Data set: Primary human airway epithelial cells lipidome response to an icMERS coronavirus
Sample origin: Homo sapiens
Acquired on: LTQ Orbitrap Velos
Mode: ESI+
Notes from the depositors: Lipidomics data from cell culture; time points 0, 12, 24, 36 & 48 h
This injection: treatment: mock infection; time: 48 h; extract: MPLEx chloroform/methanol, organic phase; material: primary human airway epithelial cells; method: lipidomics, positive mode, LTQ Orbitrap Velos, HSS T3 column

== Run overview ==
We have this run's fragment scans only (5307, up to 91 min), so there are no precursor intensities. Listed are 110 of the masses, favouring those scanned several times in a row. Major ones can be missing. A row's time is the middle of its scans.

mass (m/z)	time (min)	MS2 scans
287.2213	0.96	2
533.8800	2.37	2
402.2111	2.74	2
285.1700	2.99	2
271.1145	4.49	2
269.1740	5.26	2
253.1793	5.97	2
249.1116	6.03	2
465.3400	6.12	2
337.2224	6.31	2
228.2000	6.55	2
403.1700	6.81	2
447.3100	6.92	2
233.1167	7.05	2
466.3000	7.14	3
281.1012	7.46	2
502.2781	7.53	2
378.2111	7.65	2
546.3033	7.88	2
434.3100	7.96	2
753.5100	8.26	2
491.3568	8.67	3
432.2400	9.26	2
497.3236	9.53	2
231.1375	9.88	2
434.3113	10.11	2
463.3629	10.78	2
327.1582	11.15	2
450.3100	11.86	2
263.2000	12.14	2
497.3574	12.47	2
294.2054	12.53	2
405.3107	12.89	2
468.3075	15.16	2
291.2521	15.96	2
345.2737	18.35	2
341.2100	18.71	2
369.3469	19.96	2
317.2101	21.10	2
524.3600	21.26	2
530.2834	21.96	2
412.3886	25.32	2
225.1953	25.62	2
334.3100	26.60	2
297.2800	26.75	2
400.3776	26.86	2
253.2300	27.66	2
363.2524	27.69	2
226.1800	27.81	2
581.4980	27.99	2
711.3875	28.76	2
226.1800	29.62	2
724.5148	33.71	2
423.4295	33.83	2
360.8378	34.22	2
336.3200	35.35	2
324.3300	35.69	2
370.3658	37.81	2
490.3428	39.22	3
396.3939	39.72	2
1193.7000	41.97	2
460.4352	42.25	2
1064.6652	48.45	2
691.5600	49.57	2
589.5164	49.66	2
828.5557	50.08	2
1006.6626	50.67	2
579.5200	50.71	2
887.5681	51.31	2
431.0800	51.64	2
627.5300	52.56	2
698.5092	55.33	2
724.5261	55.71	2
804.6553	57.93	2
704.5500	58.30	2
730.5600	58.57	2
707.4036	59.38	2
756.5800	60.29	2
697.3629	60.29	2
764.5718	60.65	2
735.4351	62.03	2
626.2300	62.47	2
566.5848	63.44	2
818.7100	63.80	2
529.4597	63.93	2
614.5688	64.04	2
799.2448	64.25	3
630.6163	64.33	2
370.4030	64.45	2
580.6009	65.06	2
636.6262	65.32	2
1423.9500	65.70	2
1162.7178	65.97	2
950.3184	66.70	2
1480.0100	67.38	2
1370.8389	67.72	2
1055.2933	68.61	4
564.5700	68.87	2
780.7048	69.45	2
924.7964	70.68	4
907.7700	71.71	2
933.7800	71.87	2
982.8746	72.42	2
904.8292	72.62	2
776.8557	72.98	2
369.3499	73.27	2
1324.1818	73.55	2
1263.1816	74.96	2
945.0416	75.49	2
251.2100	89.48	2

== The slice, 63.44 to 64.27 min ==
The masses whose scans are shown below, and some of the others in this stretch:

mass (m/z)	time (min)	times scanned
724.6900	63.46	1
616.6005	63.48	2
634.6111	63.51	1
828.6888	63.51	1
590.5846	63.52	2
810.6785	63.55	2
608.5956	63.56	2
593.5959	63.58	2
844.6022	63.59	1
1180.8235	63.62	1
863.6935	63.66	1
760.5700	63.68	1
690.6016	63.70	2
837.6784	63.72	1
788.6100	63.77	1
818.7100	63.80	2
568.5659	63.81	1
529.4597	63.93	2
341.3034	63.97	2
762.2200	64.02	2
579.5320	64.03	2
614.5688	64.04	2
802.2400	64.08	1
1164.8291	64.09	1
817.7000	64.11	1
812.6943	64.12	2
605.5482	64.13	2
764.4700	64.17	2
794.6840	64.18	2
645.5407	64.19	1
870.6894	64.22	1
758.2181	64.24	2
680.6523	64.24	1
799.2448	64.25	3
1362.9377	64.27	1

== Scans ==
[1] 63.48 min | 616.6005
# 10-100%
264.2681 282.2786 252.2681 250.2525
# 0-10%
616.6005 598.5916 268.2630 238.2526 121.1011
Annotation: Assigned ions: 282.2786 C18H36NO+, 264.2681 C18H34N+. Lipid: Cer 18:1;O2/23:1 (C41H79NO3, [M+H-H2O]+).

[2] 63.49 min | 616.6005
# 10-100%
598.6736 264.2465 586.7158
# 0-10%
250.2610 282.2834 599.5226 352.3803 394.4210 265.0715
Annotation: Ion formula C41H78NO2+; adduct and structure open. This scan alone may not settle the call. Much of the strong signal is not assigned to this ion.

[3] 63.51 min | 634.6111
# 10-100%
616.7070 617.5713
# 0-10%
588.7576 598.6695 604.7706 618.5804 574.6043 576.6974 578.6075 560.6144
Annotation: Reads as inorganic or metal-containing ion.

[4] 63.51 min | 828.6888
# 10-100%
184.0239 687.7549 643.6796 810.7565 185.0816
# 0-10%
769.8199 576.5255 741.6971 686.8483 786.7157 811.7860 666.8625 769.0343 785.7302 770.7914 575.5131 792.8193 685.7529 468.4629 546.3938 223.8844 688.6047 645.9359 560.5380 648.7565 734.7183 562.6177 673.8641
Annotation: Tentative composition C48H94NO9+. This ion alone may not settle the call.

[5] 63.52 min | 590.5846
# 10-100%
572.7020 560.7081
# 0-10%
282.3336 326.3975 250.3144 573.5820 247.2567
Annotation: Ion formula C39H76NO2+; adduct and structure open. This scan alone may not settle the call. Much of the strong signal is not assigned to this ion.

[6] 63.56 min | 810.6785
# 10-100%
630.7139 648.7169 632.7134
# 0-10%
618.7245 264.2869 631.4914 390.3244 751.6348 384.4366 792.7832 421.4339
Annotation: Ion formula C48H92NO8+; adduct and structure open. This scan alone may not settle the call. Much of the strong signal is not assigned to this ion.

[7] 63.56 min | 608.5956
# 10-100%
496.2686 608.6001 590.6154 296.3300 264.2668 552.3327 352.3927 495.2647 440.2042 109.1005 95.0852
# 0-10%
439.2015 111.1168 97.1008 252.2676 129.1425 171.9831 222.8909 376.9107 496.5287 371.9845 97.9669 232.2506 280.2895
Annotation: Fragments: 352.3927 C24H50N+, 296.3300 C20H42N+, 264.2668 C18H34N+. Ion formula C39H78NO3+; adduct and structure open.

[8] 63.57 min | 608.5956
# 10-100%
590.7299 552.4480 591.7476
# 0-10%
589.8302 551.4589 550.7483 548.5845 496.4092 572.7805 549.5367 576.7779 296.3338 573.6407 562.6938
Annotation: Tentative composition C39H78NO3+.

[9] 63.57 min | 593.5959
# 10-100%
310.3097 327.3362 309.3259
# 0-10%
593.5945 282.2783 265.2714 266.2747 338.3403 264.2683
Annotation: Assigned ions: 327.3362 C20H43N2O+, 310.3097 C20H40NO+, 309.3259 C20H41N2+. [M+H]+ of C38H76N2O2; probably CCCCCCCCCCCCCCCCCC(=O)NCCNC(=O)CCCCCCCCCCCCCCCCC or a near isomer. Class: Fatty Acyls.

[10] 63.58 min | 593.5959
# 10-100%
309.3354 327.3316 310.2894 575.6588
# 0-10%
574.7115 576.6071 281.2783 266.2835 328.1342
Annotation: Ion formula C38H77N2O2+; adduct and structure open. This scan alone may not settle the call. Much of the strong signal is not assigned to this ion.

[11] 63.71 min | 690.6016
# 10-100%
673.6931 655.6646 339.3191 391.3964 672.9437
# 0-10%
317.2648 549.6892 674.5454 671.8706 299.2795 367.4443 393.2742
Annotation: Ion formula C43H80NO5+; adduct and structure open. This scan alone may not settle the call. Much of the strong signal is not assigned to this ion.

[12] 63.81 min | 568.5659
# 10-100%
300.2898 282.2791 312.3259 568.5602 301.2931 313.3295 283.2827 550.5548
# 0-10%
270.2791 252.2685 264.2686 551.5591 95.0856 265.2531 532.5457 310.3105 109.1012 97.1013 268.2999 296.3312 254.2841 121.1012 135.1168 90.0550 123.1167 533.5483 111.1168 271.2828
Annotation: Fragment formulas: 312.3259 C20H42NO+, 300.2898 C18H38NO2+, 282.2791 C18H36NO+. Ion formula C36H74NO3+; adduct and structure open.

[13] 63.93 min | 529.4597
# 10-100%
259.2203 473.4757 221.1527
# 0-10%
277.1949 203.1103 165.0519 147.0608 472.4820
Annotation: Ion formula C35H61O3+; adduct and structure open. This scan alone may not settle the call. Much of the strong signal is not assigned to this ion.

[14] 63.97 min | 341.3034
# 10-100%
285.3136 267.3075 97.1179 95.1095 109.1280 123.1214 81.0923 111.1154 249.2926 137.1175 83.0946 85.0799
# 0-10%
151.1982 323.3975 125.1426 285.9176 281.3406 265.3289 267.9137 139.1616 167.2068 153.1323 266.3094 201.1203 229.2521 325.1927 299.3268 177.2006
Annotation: Tentative composition C21H41O3+. Much of the strong signal is not assigned to this ion.

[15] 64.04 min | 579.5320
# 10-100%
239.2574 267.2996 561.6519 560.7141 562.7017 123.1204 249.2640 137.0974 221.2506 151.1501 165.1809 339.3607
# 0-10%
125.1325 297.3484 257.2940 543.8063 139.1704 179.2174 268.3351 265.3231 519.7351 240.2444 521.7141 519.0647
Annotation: Ion formula C37H71O4+; adduct and structure open. This scan alone may not settle the call.

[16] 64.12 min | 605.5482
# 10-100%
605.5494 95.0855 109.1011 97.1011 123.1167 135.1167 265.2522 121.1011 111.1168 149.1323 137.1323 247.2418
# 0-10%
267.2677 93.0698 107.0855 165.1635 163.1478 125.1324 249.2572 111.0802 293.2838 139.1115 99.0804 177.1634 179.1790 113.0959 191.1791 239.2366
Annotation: Assigned product ions: 109.1011 C8H13+, 97.1011 C7H13+, 95.0855 C7H11+. C39H73O4+; most likely C39H74O5 as [M+H-H2O]+. No structure assigned. Class: Glycerolipids.

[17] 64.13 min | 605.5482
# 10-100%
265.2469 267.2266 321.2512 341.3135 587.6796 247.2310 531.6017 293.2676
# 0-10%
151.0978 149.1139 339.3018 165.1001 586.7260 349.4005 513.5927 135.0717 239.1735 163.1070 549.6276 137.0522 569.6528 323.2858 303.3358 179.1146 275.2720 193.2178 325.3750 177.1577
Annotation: Tentative composition C39H73O4+.

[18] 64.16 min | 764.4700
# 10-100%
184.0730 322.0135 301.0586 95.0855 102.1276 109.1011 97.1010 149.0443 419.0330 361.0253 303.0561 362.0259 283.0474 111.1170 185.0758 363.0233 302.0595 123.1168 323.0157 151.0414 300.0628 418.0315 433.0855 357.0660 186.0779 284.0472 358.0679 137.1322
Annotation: By mass alone: 111.1170 C8H15+, 109.1011 C8H13+, 102.1276 C6H16N+, 97.1010 C7H13+, 95.0855 C7H11+.

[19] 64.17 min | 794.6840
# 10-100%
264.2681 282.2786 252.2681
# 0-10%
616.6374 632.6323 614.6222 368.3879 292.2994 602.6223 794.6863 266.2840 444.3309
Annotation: Peaks explained: 616.6374 C42H82NO+, 282.2786 C18H36NO+, 264.2681 C18H34N+, 252.2681 C17H34N+. C48H92NO7+; most likely C48H93NO8 as [M+H-H2O]+. No structure assigned. Class: Sphingolipids.

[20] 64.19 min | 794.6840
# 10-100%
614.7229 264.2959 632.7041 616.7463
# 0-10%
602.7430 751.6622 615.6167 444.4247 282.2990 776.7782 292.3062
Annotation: Ion formula C48H92NO7+; adduct and structure open. This scan alone may not settle the call. Much of the strong signal is not assigned to this ion.

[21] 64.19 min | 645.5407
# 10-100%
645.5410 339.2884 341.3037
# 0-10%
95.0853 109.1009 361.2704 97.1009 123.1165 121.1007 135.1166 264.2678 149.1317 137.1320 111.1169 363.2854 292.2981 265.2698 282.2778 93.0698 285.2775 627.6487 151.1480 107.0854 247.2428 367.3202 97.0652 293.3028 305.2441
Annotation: Fragments: 341.3037 C21H41O3+, 339.2884 C21H39O3+, 109.1009 C8H13+, 95.0853 C7H11+. C39H74NaO5+; most likely C39H74O5 as [M+Na]+. No structure assigned. Class: Glycerolipids.

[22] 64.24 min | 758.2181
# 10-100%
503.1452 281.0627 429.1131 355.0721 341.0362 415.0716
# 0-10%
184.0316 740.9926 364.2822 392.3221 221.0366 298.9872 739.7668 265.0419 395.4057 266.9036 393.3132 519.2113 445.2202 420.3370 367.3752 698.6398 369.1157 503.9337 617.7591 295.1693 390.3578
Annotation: Reads as siloxane background ion. This scan alone may not settle the call.

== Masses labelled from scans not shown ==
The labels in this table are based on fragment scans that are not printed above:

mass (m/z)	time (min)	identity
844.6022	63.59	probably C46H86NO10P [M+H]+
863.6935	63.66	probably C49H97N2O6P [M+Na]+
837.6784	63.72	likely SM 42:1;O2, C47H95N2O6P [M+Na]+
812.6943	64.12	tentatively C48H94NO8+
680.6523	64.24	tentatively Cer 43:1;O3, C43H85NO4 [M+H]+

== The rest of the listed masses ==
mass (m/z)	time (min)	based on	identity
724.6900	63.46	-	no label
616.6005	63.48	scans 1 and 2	Cer 18:1;O2/23:1, C41H79NO3 [M+H-H2O]+
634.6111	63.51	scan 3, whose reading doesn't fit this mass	no label
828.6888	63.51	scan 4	tentatively C48H94NO9+
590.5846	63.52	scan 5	probably C39H76NO2+ (the spectrum may be mixed)
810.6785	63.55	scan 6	probably C48H92NO8+ (the spectrum may be mixed)
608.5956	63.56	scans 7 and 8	probably C39H78NO3+
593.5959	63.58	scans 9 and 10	likely CCCCCCCCCCCCCCCCCC(=O)NCCNC(=O)CCCCCCCCCCCCCCCCC or an isomer, C38H76N2O2 [M+H]+, usually a lab contaminant
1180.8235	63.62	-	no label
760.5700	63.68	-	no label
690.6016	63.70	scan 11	probably C43H80NO5+ (the spectrum may be mixed)
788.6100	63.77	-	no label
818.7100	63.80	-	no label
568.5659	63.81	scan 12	C36H74NO3+
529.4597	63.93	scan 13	probably C35H61O3+ (the spectrum may be mixed)
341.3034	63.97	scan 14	tentatively C21H41O3+ (the spectrum may be mixed)
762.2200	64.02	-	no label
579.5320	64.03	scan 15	probably C37H71O4+
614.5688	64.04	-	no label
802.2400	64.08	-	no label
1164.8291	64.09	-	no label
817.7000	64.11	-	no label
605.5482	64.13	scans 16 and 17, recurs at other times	probably C39H74O5 [M+H-H2O]+ (perhaps background, or a peak's tail)
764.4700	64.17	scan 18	no label
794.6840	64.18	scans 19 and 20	probably C48H93NO8 [M+H-H2O]+
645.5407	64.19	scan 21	probably C39H74O5 [M+Na]+
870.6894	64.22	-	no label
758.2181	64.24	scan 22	probably a siloxane background ion
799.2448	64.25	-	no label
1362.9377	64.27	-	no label